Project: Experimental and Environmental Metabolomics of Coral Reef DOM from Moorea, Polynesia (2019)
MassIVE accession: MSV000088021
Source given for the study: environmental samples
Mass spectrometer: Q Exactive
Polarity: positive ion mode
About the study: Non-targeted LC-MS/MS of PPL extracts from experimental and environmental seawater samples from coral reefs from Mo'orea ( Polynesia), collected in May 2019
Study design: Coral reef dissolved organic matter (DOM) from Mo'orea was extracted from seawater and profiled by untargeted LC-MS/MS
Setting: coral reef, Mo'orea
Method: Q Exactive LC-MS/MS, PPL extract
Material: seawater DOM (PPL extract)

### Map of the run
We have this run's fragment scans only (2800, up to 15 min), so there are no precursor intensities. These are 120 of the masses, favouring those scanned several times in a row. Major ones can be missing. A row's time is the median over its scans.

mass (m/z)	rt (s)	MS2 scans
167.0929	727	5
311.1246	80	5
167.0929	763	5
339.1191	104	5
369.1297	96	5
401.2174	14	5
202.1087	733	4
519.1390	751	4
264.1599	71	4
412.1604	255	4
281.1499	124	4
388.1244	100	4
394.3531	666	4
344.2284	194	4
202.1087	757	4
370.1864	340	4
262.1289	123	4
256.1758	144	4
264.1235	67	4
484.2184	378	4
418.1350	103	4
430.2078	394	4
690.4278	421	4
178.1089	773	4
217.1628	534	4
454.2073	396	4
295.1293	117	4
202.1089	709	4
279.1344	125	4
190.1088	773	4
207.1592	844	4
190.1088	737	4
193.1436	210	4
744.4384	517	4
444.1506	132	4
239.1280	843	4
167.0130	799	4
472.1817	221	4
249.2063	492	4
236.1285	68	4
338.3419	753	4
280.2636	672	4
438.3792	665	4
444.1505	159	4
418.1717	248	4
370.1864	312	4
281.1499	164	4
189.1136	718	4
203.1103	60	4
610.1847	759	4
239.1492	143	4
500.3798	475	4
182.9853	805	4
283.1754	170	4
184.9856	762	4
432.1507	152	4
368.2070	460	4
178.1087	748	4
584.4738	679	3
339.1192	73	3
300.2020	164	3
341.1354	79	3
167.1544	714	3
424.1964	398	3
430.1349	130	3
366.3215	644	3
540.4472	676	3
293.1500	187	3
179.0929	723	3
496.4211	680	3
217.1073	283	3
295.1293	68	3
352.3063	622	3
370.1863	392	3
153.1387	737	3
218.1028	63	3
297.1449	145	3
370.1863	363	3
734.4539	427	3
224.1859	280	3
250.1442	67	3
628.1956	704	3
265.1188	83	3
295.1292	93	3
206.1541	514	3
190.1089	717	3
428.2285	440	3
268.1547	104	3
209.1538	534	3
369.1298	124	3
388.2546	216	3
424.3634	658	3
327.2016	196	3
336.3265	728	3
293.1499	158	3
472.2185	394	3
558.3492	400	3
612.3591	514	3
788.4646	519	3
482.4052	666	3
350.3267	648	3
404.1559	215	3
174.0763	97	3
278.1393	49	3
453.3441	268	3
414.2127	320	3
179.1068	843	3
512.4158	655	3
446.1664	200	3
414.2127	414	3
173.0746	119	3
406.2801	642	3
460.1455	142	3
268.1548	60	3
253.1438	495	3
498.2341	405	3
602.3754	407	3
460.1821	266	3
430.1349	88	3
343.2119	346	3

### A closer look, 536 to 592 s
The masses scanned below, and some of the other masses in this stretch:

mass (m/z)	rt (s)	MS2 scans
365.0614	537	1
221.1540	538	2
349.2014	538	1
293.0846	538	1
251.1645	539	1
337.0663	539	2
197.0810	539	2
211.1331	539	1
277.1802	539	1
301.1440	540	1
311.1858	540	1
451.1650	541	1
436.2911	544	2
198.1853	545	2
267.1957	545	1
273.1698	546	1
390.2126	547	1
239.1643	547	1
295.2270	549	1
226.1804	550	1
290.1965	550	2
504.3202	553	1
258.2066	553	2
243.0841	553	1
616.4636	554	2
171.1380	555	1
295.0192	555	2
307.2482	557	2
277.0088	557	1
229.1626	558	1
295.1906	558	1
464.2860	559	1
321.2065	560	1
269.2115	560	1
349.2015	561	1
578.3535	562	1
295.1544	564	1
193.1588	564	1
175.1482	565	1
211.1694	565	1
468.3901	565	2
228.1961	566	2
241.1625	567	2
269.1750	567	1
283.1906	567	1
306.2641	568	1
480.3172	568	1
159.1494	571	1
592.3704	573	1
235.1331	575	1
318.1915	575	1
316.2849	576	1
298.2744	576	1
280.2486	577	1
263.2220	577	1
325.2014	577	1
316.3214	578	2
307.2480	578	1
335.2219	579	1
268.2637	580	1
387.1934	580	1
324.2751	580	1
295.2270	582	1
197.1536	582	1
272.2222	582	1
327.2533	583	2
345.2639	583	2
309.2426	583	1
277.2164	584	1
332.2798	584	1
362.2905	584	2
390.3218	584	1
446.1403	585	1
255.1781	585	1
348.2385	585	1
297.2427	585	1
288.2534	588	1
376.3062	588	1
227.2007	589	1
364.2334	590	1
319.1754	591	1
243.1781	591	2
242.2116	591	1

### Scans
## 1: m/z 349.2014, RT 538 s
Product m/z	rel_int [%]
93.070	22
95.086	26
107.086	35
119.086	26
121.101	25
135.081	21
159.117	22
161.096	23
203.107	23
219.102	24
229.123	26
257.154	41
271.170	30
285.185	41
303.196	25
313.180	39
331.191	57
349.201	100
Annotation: Composition C20H29O5+; not identified further.
Peaks: m/z 93.070 C7H9+; m/z 95.086 C7H11+; m/z 107.086 C8H11+; m/z 119.086 C9H11+; m/z 121.101 C9H13+; m/z 135.081 C9H11O+; m/z 159.117 C12H15+ (C8H14O5 lost); m/z 161.096 C11H13O+ (C9H16O4 lost); m/z 203.107 C13H15O2+ (C7H14O3 lost); m/z 219.102 C13H15O3+ (C7H14O2 lost); m/z 229.123 C15H17O2+ (C5H12O3 lost); m/z 257.154 C17H21O2+ (C3H8O3 lost); m/z 271.170 C18H23O2+ (C2H6O3 lost); m/z 285.185 C19H25O2+ (CH2O2 + H2O lost); m/z 303.196 C19H27O3+ (CH2O2 lost); m/z 313.180 C20H25O3+ (2 H2O lost); m/z 331.191 C20H27O4+ (H2O lost); m/z 349.201 precursor

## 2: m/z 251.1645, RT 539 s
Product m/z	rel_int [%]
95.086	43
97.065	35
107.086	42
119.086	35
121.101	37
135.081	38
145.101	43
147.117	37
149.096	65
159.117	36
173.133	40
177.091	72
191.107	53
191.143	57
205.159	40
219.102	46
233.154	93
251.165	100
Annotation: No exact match. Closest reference: Walleminone, C=C1CC(O)C(O)C(C)C(=O)CC2C1CC2(C)C ([M+H-H2O]+ 235.1693), shifted by +15.9949 (+O). That gives C15H23O3+. The link is tentative.
Peaks: m/z 95.086 C7H11+ (C8H12O3 lost); m/z 97.065 C6H9O+ (C9H14O2 lost); m/z 107.086 C8H11+ (C7H12O3 lost); m/z 119.086 C9H11+ (C6H12O3 lost); m/z 121.101 C9H13+ (C6H10O3 lost); m/z 135.081 C9H11O+ (C6H12O2 lost); m/z 145.101 C11H13+ (C4H10O3 lost); m/z 147.117 C11H15+ (C4H8O3 lost); m/z 149.096 C10H13O+ (C5H10O2 lost); m/z 159.117 C12H15+ (C3H8O3 lost); m/z 173.133 C13H17+ (C2H6O3 lost); m/z 177.091 C11H13O2+ (C4H10O lost); m/z 191.107 C12H15O2+ (C3H8O lost); m/z 191.143 C13H19O+ (C2H4O2 lost); m/z 205.159 C14H21O+ (CH2O2 lost); m/z 233.154 C15H21O2+ (H2O lost); m/z 251.165 precursor

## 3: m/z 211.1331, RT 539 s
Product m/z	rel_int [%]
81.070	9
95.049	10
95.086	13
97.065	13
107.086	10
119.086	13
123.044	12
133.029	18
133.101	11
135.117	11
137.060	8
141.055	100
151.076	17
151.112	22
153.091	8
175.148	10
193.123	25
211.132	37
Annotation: Composition C12H19O3+; not identified further.
Peaks: m/z 81.070 C6H9+ (C6H10O3 lost); m/z 95.049 C6H7O+ (C6H12O2 lost); m/z 95.086 C7H11+ (C5H8O3 lost); m/z 97.065 C6H9O+ (C6H10O2 lost); m/z 107.086 C8H11+ (C4H8O3 lost); m/z 119.086 C9H11+ (C3H8O3 lost); m/z 123.044 C7H7O2+ (C5H12O lost); m/z 133.101 C10H13+ (C2H6O3 lost); m/z 135.117 C10H15+ (C2H4O3 lost); m/z 137.060 C8H9O2+ (C4H10O lost); m/z 141.055 C7H9O3+ (C5H10 lost); m/z 151.076 C9H11O2+ (C3H8O lost); m/z 151.112 C10H15O+ (C2H4O2 lost); m/z 153.091 C9H13O2+ (C3H6O lost); m/z 193.123 C12H17O2+ (H2O lost); m/z 211.132 precursor

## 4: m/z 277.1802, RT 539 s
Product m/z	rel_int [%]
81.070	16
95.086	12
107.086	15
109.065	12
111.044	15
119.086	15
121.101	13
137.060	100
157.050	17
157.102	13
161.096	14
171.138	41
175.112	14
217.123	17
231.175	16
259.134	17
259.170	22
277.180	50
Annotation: Composition C17H25O3+; not identified further.
Peaks: m/z 81.070 C6H9+ (C11H16O3 lost); m/z 95.086 C7H11+ (C10H14O3 lost); m/z 107.086 C8H11+ (C9H14O3 lost); m/z 109.065 C7H9O+ (C10H16O2 lost); m/z 111.044 C6H7O2+ (C11H18O lost); m/z 119.086 C9H11+ (C8H14O3 lost); m/z 121.101 C9H13+ (C8H12O3 lost); m/z 137.060 C8H9O2+ (C9H16O lost); m/z 157.102 C12H13+ (C5H12O3 lost); m/z 161.096 C11H13O+ (C6H12O2 lost); m/z 171.138 C10H19O2+ (C7H6O lost); m/z 175.112 C12H15O+ (C5H10O2 lost); m/z 217.123 C14H17O2+ (C3H8O lost); m/z 231.175 C16H23O+ (CH2O2 lost); m/z 259.170 C17H23O2+ (H2O lost); m/z 277.180 precursor

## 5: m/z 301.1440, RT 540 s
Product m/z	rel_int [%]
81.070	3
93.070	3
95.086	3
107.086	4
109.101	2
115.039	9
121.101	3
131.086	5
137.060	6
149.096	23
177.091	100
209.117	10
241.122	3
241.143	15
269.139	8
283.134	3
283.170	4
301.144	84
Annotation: Composition C18H21O4+; not identified further.
Peaks: m/z 115.039 C5H7O3+ (C13H14O lost); m/z 131.086 C10H11+ (C8H10O4 lost); m/z 137.060 C8H9O2+ (C10H12O2 lost); m/z 149.096 C10H13O+ (C8H8O3 lost); m/z 177.091 C11H13O2+ (C7H8O2 lost); m/z 209.117 C12H17O3+ (C6H4O lost); m/z 301.144 precursor

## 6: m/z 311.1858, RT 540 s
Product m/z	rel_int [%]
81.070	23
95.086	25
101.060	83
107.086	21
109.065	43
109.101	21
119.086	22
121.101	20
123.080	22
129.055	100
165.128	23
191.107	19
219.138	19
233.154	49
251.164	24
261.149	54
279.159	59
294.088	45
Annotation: Best ion formula, uncertain: C17H27O5+.
Peaks: m/z 81.070 C6H9+; m/z 95.086 C7H11+; m/z 101.060 C5H9O2+; m/z 107.086 C8H11+; m/z 109.065 C7H9O+; m/z 109.101 C8H13+; m/z 119.086 C9H11+ (C8H16O5 lost); m/z 121.101 C9H13+ (C8H14O5 lost); m/z 123.080 C8H11O+ (C9H16O4 lost); m/z 129.055 C6H9O3+ (C11H18O2 lost); m/z 165.128 C11H17O+ (C6H10O4 lost); m/z 191.107 C12H15O2+ (C5H12O3 lost); m/z 219.138 C14H19O2+ (C3H8O3 lost); m/z 233.154 C15H21O2+ (C2H6O3 lost); m/z 251.164 C15H23O3+ (C2H4O2 lost); m/z 261.149 C16H21O3+; m/z 279.159 C16H23O4+ (CH4O lost)

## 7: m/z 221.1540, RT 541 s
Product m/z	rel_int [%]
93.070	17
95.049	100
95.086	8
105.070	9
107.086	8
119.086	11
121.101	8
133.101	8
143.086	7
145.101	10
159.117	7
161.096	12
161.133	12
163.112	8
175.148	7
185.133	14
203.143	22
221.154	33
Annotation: Composition C14H21O2+; not identified further.
Peaks: m/z 93.070 C7H9+ (C7H12O2 lost); m/z 95.049 C6H7O+ (C8H14O lost); m/z 95.086 C7H11+ (C7H10O2 lost); m/z 105.070 C8H9+ (C6H12O2 lost); m/z 107.086 C8H11+ (C6H10O2 lost); m/z 119.086 C9H11+ (C5H10O2 lost); m/z 121.101 C9H13+ (C5H8O2 lost); m/z 133.101 C10H13+ (C4H8O2 lost); m/z 143.086 C11H11+; m/z 145.101 C11H13+ (C3H8O2 lost); m/z 159.117 C12H15+ (C2H6O2 lost); m/z 161.096 C11H13O+ (C3H8O lost); m/z 161.133 C12H17+ (C2H4O2 lost); m/z 163.112 C11H15O+ (C3H6O lost); m/z 175.148 C13H19+ (CH2O2 lost); m/z 185.133 C14H17+ (2 H2O lost); m/z 203.143 C14H19O+ (H2O lost); m/z 221.154 precursor

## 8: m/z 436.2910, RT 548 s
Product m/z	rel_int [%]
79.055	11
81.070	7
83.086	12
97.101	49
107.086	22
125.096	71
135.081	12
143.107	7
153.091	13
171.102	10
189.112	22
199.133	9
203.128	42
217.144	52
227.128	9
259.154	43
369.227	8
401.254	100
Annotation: Ion C21H42NO8+, likely [M+NH4]+ of C21H38O8; structure open.
Peaks: m/z 79.055 C6H7+; m/z 81.070 C6H9+; m/z 83.086 C6H11+; m/z 97.101 C7H13+; m/z 107.086 C8H11+; m/z 125.096 C8H13O+; m/z 135.081 C9H11O+; m/z 143.107 C8H15O2+; m/z 153.091 C9H13O2+; m/z 171.102 C9H15O3+; m/z 189.112 C9H17O4+; m/z 199.133 C11H19O3+; m/z 203.128 C10H19O4+; m/z 217.144 C11H21O4+; m/z 227.128 C12H19O4+; m/z 259.154 C13H23O5+ (C8H19NO3 lost); m/z 369.227 C20H33O6+; m/z 401.254 C21H37O7+ (H2O + NH3 lost)

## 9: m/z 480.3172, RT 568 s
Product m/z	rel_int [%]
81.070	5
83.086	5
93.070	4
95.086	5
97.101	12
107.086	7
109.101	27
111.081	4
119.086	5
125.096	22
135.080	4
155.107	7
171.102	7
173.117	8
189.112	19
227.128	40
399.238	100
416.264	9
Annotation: Ion C23H46NO9+, likely [M+NH4]+ of C23H42O9; structure open.
Peaks: m/z 81.070 C6H9+; m/z 83.086 C6H11+; m/z 95.086 C7H11+; m/z 97.101 C7H13+; m/z 107.086 C8H11+; m/z 109.101 C8H13+; m/z 119.086 C9H11+; m/z 125.096 C8H13O+; m/z 135.080 C9H11O+; m/z 155.107 C9H15O2+; m/z 171.102 C9H15O3+; m/z 173.117 C9H17O3+; m/z 189.112 C9H17O4+; m/z 227.128 C12H19O4+; m/z 399.238 C21H35O7+; m/z 416.264 C21H38NO7+

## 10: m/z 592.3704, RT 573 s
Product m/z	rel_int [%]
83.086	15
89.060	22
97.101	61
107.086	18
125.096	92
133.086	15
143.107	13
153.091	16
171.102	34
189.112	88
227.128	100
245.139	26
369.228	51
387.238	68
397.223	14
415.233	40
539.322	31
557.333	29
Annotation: Ion C29H54NO11+, likely [M+NH4]+ of C29H50O11; structure open.
Peaks: m/z 83.086 C6H11+; m/z 89.060 C4H9O2+; m/z 97.101 C7H13+; m/z 107.086 C8H11+; m/z 125.096 C8H13O+; m/z 133.086 C6H13O3+; m/z 143.107 C8H15O2+; m/z 153.091 C9H13O2+; m/z 171.102 C9H15O3+; m/z 189.112 C9H17O4+; m/z 227.128 C12H19O4+; m/z 245.139 C12H21O5+; m/z 369.228 C20H33O6+; m/z 387.238 C20H35O7+; m/z 415.233 C21H35O8+ (C8H19NO3 lost); m/z 539.322 C29H47O9+ (2 H2O + NH3 lost); m/z 557.333 C29H49O10+ (H2O + NH3 lost)

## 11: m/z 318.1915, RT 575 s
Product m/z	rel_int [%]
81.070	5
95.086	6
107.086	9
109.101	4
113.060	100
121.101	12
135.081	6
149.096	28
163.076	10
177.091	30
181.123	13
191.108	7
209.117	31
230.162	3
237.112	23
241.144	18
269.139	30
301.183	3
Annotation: Ion C15H28NO6+, likely [M+NH4]+ of C15H24O6; structure open.
Peaks: m/z 81.070 C6H9+; m/z 95.086 C7H11+; m/z 107.086 C8H11+; m/z 113.060 C6H9O2+; m/z 121.101 C9H13+ (C6H15NO6 lost); m/z 135.081 C9H11O+; m/z 149.096 C10H13O+; m/z 163.076 C10H11O2+; m/z 181.123 C11H17O2+ (C4H11NO4 lost); m/z 191.108 C12H15O2+; m/z 209.117 C12H17O3+; m/z 237.112 C13H17O4+; m/z 241.144 C13H21O4+ (C2H7NO2 lost); m/z 269.139 C14H21O5+

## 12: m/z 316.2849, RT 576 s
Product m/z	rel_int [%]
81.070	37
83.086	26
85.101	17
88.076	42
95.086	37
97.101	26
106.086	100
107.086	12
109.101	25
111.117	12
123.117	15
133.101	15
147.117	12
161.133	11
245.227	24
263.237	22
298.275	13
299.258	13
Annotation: Composition C18H38NO3+; not identified further.
Peaks: m/z 81.070 C6H9+; m/z 83.086 C6H11+; m/z 85.101 C6H13+; m/z 95.086 C7H11+; m/z 97.101 C7H13+; m/z 107.086 C8H11+; m/z 109.101 C8H13+; m/z 111.117 C8H15+; m/z 123.117 C9H15+; m/z 133.101 C10H13+; m/z 147.117 C11H15+; m/z 161.133 C12H17+; m/z 245.227 C18H29+; m/z 263.237 C18H31O+ (2 H2O + NH3 lost); m/z 298.275 C18H36NO2+ (H2O lost); m/z 299.258 C18H35O3+ (NH3 lost)

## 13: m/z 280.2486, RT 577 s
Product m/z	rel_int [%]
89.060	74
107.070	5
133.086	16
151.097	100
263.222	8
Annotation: Ion C14H34NO4+, likely [M+NH4]+ of C14H30O4; structure open. Class: Organooxygen compounds.
Possible structures for C14H30O4 [M+NH4]+ (probability): 2-[2-(2-octoxyethoxy)ethoxy]ethanol, CCCCCCCCOCCOCCOCCO 43%; other 57%
Peaks: m/z 107.070 C4H11O3+ (C10H23NO lost); m/z 151.097 C6H15O4+ (C8H19N lost); m/z 263.222 C14H31O4+ (NH3 lost)

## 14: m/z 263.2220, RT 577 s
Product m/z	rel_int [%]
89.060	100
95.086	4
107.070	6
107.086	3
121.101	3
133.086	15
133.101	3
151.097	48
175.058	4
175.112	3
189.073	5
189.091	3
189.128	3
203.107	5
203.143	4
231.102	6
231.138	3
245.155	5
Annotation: Elutes with scan 13, and the two masses fit one molecule, C14H30O4, as [M+NH4]+ there and [M+H]+ here. Tentatively 2-[2-(2-octoxyethoxy)ethoxy]ethanol, CCCCCCCCOCCOCCOCCO or a related isomer (C14H30O4, [M+H]+). Class: Organooxygen compounds.
Possible structures for C14H30O4 [M+H]+ (probability): 2-[2-(2-octoxyethoxy)ethoxy]ethanol, CCCCCCCCOCCOCCOCCO 14%; other 86%
Peaks: m/z 107.070 C4H11O3+ (C10H20O lost); m/z 151.097 C6H15O4+ (C8H16 lost)

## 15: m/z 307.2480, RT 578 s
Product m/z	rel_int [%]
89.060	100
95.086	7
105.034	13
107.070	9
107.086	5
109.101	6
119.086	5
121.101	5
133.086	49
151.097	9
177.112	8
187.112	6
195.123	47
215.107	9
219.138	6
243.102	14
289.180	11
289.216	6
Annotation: Ion C16H35O5+, likely [M+H]+ of C16H34O5; structure open. Class: Organooxygen compounds.
Possible structures for C16H34O5 [M+H]+ (probability): CCCCCCCCOCCOCCOCCOCCO 28%; other 72%
Peaks: m/z 89.060 C4H9O2+; m/z 95.086 C7H11+; m/z 107.070 C4H11O3+; m/z 107.086 C8H11+; m/z 109.101 C8H13+; m/z 119.086 C9H11+; m/z 121.101 C9H13+; m/z 133.086 C6H13O3+ (C10H22O2 lost); m/z 151.097 C6H15O4+ (C10H20O lost); m/z 177.112 C8H17O4+ (C8H18O lost); m/z 195.123 C8H19O5+ (C8H16 lost)

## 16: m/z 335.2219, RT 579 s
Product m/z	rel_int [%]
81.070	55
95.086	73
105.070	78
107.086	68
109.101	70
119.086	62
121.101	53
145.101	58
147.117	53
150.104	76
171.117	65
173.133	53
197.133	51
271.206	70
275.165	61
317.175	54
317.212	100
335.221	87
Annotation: Composition C20H31O4+; not identified further.
Peaks: m/z 81.070 C6H9+; m/z 95.086 C7H11+; m/z 105.070 C8H9+; m/z 107.086 C8H11+; m/z 109.101 C8H13+; m/z 119.086 C9H11+; m/z 121.101 C9H13+; m/z 145.101 C11H13+ (C9H18O4 lost); m/z 147.117 C11H15+ (C9H16O4 lost); m/z 150.104 C10H14O+•; m/z 171.117 C13H15+ (C7H16O4 lost); m/z 173.133 C13H17+ (C7H14O4 lost); m/z 271.206 C19H27O+ (CH2O2 + H2O lost); m/z 275.165 C17H23O3+ (C3H8O lost); m/z 317.212 C20H29O3+ (H2O lost); m/z 335.221 precursor

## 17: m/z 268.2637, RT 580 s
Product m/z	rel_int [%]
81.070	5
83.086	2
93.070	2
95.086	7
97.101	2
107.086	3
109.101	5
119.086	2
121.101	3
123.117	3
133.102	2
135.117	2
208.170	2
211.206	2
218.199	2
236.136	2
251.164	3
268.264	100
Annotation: Composition C17H34NO+; not identified further.
Peaks: m/z 81.070 C6H9+ (C11H25NO lost); m/z 83.086 C6H11+ (C11H23NO lost); m/z 93.070 C7H9+; m/z 95.086 C7H11+ (C10H23NO lost); m/z 97.101 C7H13+ (C10H21NO lost); m/z 107.086 C8H11+; m/z 109.101 C8H13+ (C9H21NO lost); m/z 119.086 C9H11+; m/z 121.101 C9H13+; m/z 123.117 C9H15+ (C8H19NO lost); m/z 133.102 C10H13+; m/z 135.117 C10H15+; m/z 211.206 C14H27O+ (C3H7N lost); m/z 268.264 precursor

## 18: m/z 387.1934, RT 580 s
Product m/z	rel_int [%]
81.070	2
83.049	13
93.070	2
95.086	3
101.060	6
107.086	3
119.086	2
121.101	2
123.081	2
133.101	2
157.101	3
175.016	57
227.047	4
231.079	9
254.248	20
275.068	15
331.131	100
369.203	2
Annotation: Ion C21H27N2O5+, likely [M+H]+ of C21H26N2O5; structure open.

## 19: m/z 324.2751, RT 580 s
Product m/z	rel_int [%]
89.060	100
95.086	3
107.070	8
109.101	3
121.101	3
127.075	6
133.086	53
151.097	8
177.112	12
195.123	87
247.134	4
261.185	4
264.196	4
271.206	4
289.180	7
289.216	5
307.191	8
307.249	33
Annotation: Appears at about the same time as scan 15, and together they fit one molecule, C16H34O5, as [M+H]+ there and [M+NH4]+ here. Without that clue: Losses from the precursor: NH3 to 307.249. By mass alone: 151.097 C6H15O4+, 107.070 C4H11O3+, 89.060 C4H9O2+. Possible markers: 89.060 (polyethylene glycol unit). Formula: undetermined. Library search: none.

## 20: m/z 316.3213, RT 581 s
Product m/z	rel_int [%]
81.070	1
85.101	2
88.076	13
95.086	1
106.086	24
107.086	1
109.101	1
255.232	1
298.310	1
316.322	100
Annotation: Composition C19H42NO2+; not identified further.
Peaks: m/z 85.101 C6H13+; m/z 95.086 C7H11+; m/z 298.310 C19H40NO+ (H2O lost); m/z 316.322 precursor

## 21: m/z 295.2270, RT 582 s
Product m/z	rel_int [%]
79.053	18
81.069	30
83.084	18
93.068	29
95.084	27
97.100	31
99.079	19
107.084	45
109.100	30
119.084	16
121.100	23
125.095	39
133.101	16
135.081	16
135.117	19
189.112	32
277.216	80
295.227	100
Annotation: Composition C18H31O3+; not identified further. A better scan would help confirm this.

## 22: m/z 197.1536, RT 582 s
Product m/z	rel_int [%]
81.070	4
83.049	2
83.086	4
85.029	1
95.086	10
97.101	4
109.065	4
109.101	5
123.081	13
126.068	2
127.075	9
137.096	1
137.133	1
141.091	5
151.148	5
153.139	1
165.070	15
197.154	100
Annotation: Composition C12H21O2+; not identified further.
Peaks: m/z 81.070 C6H9+ (C6H12O2 lost); m/z 83.049 C5H7O+ (C7H14O lost); m/z 83.086 C6H11+ (C6H10O2 lost); m/z 85.029 C4H5O2+ (C8H16 lost); m/z 95.086 C7H11+ (C5H10O2 lost); m/z 97.101 C7H13+ (C5H8O2 lost); m/z 109.065 C7H9O+ (C5H12O lost); m/z 109.101 C8H13+ (C4H8O2 lost); m/z 123.081 C8H11O+ (C4H10O lost); m/z 127.075 C7H11O2+ (C5H10 lost); m/z 137.096 C9H13O+ (C3H8O lost); m/z 137.133 C10H17+ (C2H4O2 lost); m/z 141.091 C8H13O2+ (C4H8 lost); m/z 151.148 C11H19+ (CH2O2 lost); m/z 197.154 precursor

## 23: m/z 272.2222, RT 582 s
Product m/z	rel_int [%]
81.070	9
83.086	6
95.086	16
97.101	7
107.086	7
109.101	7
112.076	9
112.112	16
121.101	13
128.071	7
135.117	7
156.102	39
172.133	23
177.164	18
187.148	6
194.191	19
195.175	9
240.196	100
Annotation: Composition C15H30NO3+; not identified further.
Peaks: m/z 81.070 C6H9+ (C9H21NO3 lost); m/z 83.086 C6H11+ (C9H19NO3 lost); m/z 95.086 C7H11+ (C8H19NO3 lost); m/z 97.101 C7H13+ (C8H17NO3 lost); m/z 107.086 C8H11+; m/z 109.101 C8H13+ (C7H17NO3 lost); m/z 112.076 C6H10NO+ (C9H20O2 lost); m/z 112.112 C7H14N+ (C8H16O3 lost); m/z 121.101 C9H13+; m/z 128.071 C6H10NO2+ (C9H20O lost); m/z 135.117 C10H15+; m/z 156.102 C8H14NO2+ (C7H16O lost); m/z 172.133 C9H18NO2+ (C6H12O lost); m/z 177.164 C13H21+; m/z 187.148 C14H19+; m/z 194.191 C13H24N+ (C2H6O3 lost); m/z 195.175 C13H23O+ (C2H7NO2 lost); m/z 240.196 C14H26NO2+ (CH4O lost)

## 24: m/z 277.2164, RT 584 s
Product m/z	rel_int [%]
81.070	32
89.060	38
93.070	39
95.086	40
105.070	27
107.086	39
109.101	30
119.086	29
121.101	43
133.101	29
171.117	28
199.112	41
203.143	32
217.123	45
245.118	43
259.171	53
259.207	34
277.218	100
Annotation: Composition C18H29O2+; not identified further.
Peaks: m/z 81.070 C6H9+ (C12H20O2 lost); m/z 93.070 C7H9+ (C11H20O2 lost); m/z 95.086 C7H11+ (C11H18O2 lost); m/z 105.070 C8H9+ (C10H20O2 lost); m/z 107.086 C8H11+ (C10H18O2 lost); m/z 109.101 C8H13+ (C10H16O2 lost); m/z 119.086 C9H11+ (C9H18O2 lost); m/z 121.101 C9H13+ (C9H16O2 lost); m/z 133.101 C10H13+ (C8H16O2 lost); m/z 203.143 C14H19O+ (C4H10O lost); m/z 259.207 C18H27O+ (H2O lost); m/z 277.218 precursor

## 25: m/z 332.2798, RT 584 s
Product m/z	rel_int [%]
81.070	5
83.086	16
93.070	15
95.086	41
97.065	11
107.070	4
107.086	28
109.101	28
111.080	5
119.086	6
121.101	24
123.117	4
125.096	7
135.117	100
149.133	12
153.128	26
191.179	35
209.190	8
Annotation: Ion C18H38NO4+, likely [M+NH4]+ of C18H34O4; structure open.
Possible structures for C18H34O4 [M+NH4]+ (probability): CC(C)CC(C)(C#CC(C)(CC(C)C)OCCO)OCCO 29%; other 71%
Peaks: m/z 81.070 C6H9+; m/z 83.086 C6H11+; m/z 93.070 C7H9+; m/z 95.086 C7H11+; m/z 97.065 C6H9O+; m/z 107.086 C8H11+; m/z 109.101 C8H13+; m/z 111.080 C7H11O+; m/z 119.086 C9H11+; m/z 121.101 C9H13+; m/z 125.096 C8H13O+; m/z 135.117 C10H15+; m/z 149.133 C11H17+; m/z 153.128 C10H17O+

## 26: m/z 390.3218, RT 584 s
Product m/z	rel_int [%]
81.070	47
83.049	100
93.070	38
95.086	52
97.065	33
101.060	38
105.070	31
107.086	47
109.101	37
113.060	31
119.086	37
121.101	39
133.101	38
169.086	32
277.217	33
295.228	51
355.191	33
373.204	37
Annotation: Best ion formula, uncertain: C21H44NO5+. A better scan would help confirm this.
Peaks: m/z 81.070 C6H9+; m/z 83.049 C5H7O+; m/z 93.070 C7H9+; m/z 95.086 C7H11+; m/z 97.065 C6H9O+; m/z 101.060 C5H9O2+; m/z 105.070 C8H9+; m/z 107.086 C8H11+; m/z 109.101 C8H13+; m/z 113.060 C6H9O2+; m/z 119.086 C9H11+; m/z 121.101 C9H13+; m/z 133.101 C10H13+; m/z 169.086 C9H13O3+; m/z 277.217 C18H29O2+; m/z 295.228 C18H31O3+

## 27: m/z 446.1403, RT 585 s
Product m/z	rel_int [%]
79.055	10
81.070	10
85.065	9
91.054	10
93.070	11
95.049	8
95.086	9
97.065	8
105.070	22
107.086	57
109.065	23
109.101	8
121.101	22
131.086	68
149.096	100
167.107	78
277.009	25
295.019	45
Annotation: By mass alone: 149.096 C10H13O+, 131.086 C10H11+, 121.101 C9H13+, 109.101 C8H13+, 109.065 C7H9O+, 107.086 C8H11+, 105.070 C8H9+, 97.065 C6H9O+, 95.086 C7H11+, 95.049 C6H7O+, 93.070 C7H9+, 91.054 C7H7+, 85.065 C5H9O+, 81.070 C6H9+, 79.055 C6H7+. Candidate ion formulas, none certain: C29H20NO4+, score 0.10. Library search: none.

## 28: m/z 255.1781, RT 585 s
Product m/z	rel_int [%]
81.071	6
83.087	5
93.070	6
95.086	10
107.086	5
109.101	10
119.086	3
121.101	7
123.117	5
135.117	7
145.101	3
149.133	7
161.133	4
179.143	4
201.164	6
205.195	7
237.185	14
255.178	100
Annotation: Best ion formula, uncertain: C15H27OS+. A better scan would help confirm this.
Peaks: m/z 93.070 C7H9+ (C8H18OS lost); m/z 95.086 C7H11+ (C8H16OS lost); m/z 107.086 C8H11+ (C7H16OS lost); m/z 109.101 C8H13+ (C7H14OS lost); m/z 119.086 C9H11+; m/z 121.101 C9H13+ (C6H14OS lost); m/z 123.117 C9H15+ (C6H12OS lost); m/z 135.117 C10H15+ (C5H12OS lost); m/z 149.133 C11H17+ (C4H10OS lost); m/z 161.133 C12H17+; m/z 179.143 C12H19O+ (C3H8S lost); m/z 201.164 C15H21+; m/z 205.195 C15H25+ (H2OS lost); m/z 255.178 precursor

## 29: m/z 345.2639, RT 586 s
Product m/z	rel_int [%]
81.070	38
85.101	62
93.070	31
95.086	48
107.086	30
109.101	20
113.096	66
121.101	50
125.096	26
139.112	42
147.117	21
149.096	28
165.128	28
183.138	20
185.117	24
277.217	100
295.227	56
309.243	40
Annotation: Tentatively the lipid FA 18:1;O3 methyl ester (C19H36O5, [M+H]+).
Peaks: m/z 81.070 C6H9+; m/z 85.101 C6H13+; m/z 93.070 C7H9+; m/z 95.086 C7H11+; m/z 107.086 C8H11+; m/z 109.101 C8H13+; m/z 113.096 C7H13O+; m/z 121.101 C9H13+; m/z 125.096 C8H13O+; m/z 139.112 C9H15O+; m/z 147.117 C11H15+; m/z 149.096 C10H13O+; m/z 165.128 C11H17O+; m/z 183.138 C11H19O2+ (C8H18O3 lost); m/z 185.117 C10H17O3+ (C9H20O2 lost); m/z 277.217 C18H29O2+; m/z 295.227 C18H31O3+; m/z 309.243 C19H33O3+ (2 H2O lost)

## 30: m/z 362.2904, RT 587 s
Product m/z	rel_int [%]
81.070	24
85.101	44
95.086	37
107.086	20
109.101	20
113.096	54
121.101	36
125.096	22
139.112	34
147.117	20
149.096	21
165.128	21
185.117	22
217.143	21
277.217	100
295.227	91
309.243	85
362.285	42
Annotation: Elutes with scan 29, and together they fit one molecule, C19H36O5, as [M+H]+ there and [M+NH4]+ here. Tentatively the lipid FA 18:1;O3 methyl ester (C19H36O5, [M+NH4]+).
Peaks: m/z 81.070 C6H9+; m/z 85.101 C6H13+; m/z 95.086 C7H11+; m/z 107.086 C8H11+; m/z 109.101 C8H13+; m/z 113.096 C7H13O+; m/z 121.101 C9H13+; m/z 125.096 C8H13O+; m/z 139.112 C9H15O+; m/z 147.117 C11H15+; m/z 149.096 C10H13O+; m/z 165.128 C11H17O+; m/z 185.117 C10H17O3+; m/z 217.143 C11H21O4+ (C8H19NO lost); m/z 277.217 C18H29O2+; m/z 295.227 C18H31O3+; m/z 309.243 C19H33O3+ (2 H2O + NH3 lost)

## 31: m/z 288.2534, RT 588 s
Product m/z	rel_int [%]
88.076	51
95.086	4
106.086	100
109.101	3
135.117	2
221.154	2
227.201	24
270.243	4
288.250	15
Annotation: Lauryl diethanolamide, CCCCCCCCCCCC(=O)N(CCO)CCO or a close isomer (C16H33NO3, [M+H]+). Class: Fatty Acyls.
Possible structures for C16H33NO3 [M+H]+ (probability): Lauryl diethanolamide, CCCCCCCCCCCC(=O)N(CCO)CCO 10%; other 90%
Peaks: m/z 88.076 C4H10NO+; m/z 106.086 C4H12NO2+ (C12H22O lost); m/z 227.201 C14H27O2+ (C2H7NO lost); m/z 270.243 C16H32NO2+ (H2O lost); m/z 288.250 precursor

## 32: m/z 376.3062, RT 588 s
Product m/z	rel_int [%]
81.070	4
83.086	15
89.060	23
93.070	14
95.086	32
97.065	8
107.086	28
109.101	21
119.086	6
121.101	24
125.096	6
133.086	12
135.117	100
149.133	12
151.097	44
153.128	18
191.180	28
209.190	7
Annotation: Ion C20H42NO5+, likely [M+NH4]+ of C20H38O5; structure open.
Peaks: m/z 83.086 C6H11+; m/z 93.070 C7H9+; m/z 95.086 C7H11+; m/z 97.065 C6H9O+; m/z 107.086 C8H11+; m/z 109.101 C8H13+; m/z 119.086 C9H11+; m/z 121.101 C9H13+; m/z 125.096 C8H13O+; m/z 135.117 C10H15+; m/z 149.133 C11H17+; m/z 151.097 C6H15O4+; m/z 153.128 C10H17O+; m/z 191.180 C14H23+

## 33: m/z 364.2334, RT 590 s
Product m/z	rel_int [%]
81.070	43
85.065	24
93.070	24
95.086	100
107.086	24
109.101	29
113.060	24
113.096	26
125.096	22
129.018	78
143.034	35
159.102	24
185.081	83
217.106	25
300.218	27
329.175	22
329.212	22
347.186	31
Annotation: Composition C17H34NO7+; not identified further. A better scan would help confirm this.
Peaks: m/z 81.070 C6H9+; m/z 85.065 C5H9O+; m/z 93.070 C7H9+; m/z 95.086 C7H11+; m/z 107.086 C8H11+; m/z 109.101 C8H13+; m/z 113.060 C6H9O2+; m/z 113.096 C7H13O+; m/z 125.096 C8H13O+; m/z 129.018 C5H5O4+; m/z 143.034 C6H7O4+; m/z 159.102 C8H15O3+; m/z 185.081 C9H13O4+; m/z 300.218 C16H30NO4+ (CH2O2 + H2O lost)

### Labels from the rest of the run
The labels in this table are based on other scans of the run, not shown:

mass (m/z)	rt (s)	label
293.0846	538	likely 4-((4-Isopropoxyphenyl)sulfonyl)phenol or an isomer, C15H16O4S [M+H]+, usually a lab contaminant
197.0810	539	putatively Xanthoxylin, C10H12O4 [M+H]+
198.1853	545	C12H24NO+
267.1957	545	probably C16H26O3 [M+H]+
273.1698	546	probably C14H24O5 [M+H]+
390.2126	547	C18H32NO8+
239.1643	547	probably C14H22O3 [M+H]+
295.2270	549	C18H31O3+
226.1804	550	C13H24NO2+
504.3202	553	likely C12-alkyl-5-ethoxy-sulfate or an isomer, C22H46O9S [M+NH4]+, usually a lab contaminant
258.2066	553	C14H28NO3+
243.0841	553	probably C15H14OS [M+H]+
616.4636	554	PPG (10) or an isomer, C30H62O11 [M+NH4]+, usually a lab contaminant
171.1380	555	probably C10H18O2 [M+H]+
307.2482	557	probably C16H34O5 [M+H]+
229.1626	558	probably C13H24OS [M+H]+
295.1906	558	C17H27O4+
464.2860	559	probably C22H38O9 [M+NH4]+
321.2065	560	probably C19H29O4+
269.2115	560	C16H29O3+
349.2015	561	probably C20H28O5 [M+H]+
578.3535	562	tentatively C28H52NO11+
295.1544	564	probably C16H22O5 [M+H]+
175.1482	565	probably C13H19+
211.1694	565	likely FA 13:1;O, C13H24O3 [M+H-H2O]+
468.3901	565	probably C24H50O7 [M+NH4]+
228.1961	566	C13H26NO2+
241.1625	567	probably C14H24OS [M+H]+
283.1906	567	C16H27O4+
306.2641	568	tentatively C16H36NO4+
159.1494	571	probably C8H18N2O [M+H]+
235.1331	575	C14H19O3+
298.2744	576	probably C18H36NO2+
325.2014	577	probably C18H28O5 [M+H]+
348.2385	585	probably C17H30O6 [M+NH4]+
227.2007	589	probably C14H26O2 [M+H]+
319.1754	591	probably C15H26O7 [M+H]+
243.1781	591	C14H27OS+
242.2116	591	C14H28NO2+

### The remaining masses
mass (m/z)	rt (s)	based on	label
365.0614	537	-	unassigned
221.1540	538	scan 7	C14H21O2+
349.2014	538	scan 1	C20H29O5+
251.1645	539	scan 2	C15H23O3+
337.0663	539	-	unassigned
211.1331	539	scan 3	C12H19O3+
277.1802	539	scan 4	C17H25O3+
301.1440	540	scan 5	C18H21O4+
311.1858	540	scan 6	tentatively C17H27O5+
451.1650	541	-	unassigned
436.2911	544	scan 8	probably C21H38O8 [M+NH4]+
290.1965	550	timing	probably [M+NH4]+ of the molecule that gives 273.1698 (C14H24O5)
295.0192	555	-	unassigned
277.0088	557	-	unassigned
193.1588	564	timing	probably [M+H-2H2O]+ of the molecule that gives 211.1694 (likely FA 13:1;O)
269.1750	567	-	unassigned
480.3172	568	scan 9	probably C23H42O9 [M+NH4]+
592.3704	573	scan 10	probably C29H50O11 [M+NH4]+
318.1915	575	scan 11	probably C15H24O6 [M+NH4]+
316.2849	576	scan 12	C18H38NO3+
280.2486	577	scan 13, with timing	probably [M+NH4]+ of the molecule that gives 263.2220 (tentatively 2-[2-(2-octoxyethoxy)ethoxy]ethanol or an isomer), usually a lab contaminant
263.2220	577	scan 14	tentatively 2-[2-(2-octoxyethoxy)ethoxy]ethanol or an isomer, C14H30O4 [M+H]+, usually a lab contaminant
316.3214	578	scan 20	C19H42NO2+
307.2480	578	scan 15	probably C16H34O5 [M+H]+
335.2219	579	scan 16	C20H31O4+
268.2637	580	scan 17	C17H34NO+
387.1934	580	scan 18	probably C21H26N2O5 [M+H]+
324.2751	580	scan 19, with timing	probably [M+NH4]+ of the molecule that gives 307.2480 (C16H34O5)
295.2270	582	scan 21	probably C18H31O3+
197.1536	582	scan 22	C12H21O2+
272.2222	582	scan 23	C15H30NO3+
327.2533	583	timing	probably [M+H-H2O]+ of the molecule that gives 345.2639 (tentatively FA 18:1;O3 methyl ester)
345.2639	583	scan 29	tentatively FA 18:1;O3 methyl ester, C19H36O5 [M+H]+
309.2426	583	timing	probably [M+H-2H2O]+ of the molecule that gives 345.2639 (tentatively FA 18:1;O3 methyl ester)
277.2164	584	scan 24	C18H29O2+
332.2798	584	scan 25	probably C18H34O4 [M+NH4]+
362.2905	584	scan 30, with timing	probably [M+NH4]+ of the molecule that gives 345.2639 (tentatively FA 18:1;O3 methyl ester)
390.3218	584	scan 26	tentatively C21H44NO5+
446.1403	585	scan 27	unassigned
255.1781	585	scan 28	tentatively C15H27OS+
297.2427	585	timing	probably [M+H-H2O]+ of the molecule that gives 332.2798 (C18H34O4)
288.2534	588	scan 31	Lauryl diethanolamide or an isomer, C16H33NO3 [M+H]+, usually a lab contaminant
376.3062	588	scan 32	probably C20H38O5 [M+NH4]+
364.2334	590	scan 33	probably C17H34NO7+

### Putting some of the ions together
- At 546 s, 2 masses probably come from one molecule, C14H24O5: 273.1698 [M+H]+ and 290.1965 [M+NH4]+.
- At 565 s, 2 masses probably come from one molecule, likely FA 13:1;O (C13H24O3): 211.1694 [M+H-H2O]+ and 193.1588 [M+H-2H2O]+.
- At 577 s, 2 masses probably come from one molecule, tentatively 2-[2-(2-octoxyethoxy)ethoxy]ethanol or an isomer (C14H30O4), usually a lab contaminant: 263.2220 [M+H]+ and 280.2486 [M+NH4]+.
- At 578 s, 2 masses probably come from one molecule, C16H34O5: 307.2480 [M+H]+ and 324.2751 [M+NH4]+.
- At 583 s, 4 masses probably come from one molecule, tentatively FA 18:1;O3 methyl ester (C19H36O5): 345.2639 [M+H]+, 362.2905 [M+NH4]+, 327.2533 [M+H-H2O]+ and 309.2426 [M+H-2H2O]+.
- At 584 s, 2 masses probably come from one molecule, C18H34O4: 332.2798 [M+NH4]+ and 297.2427 [M+H-H2O]+.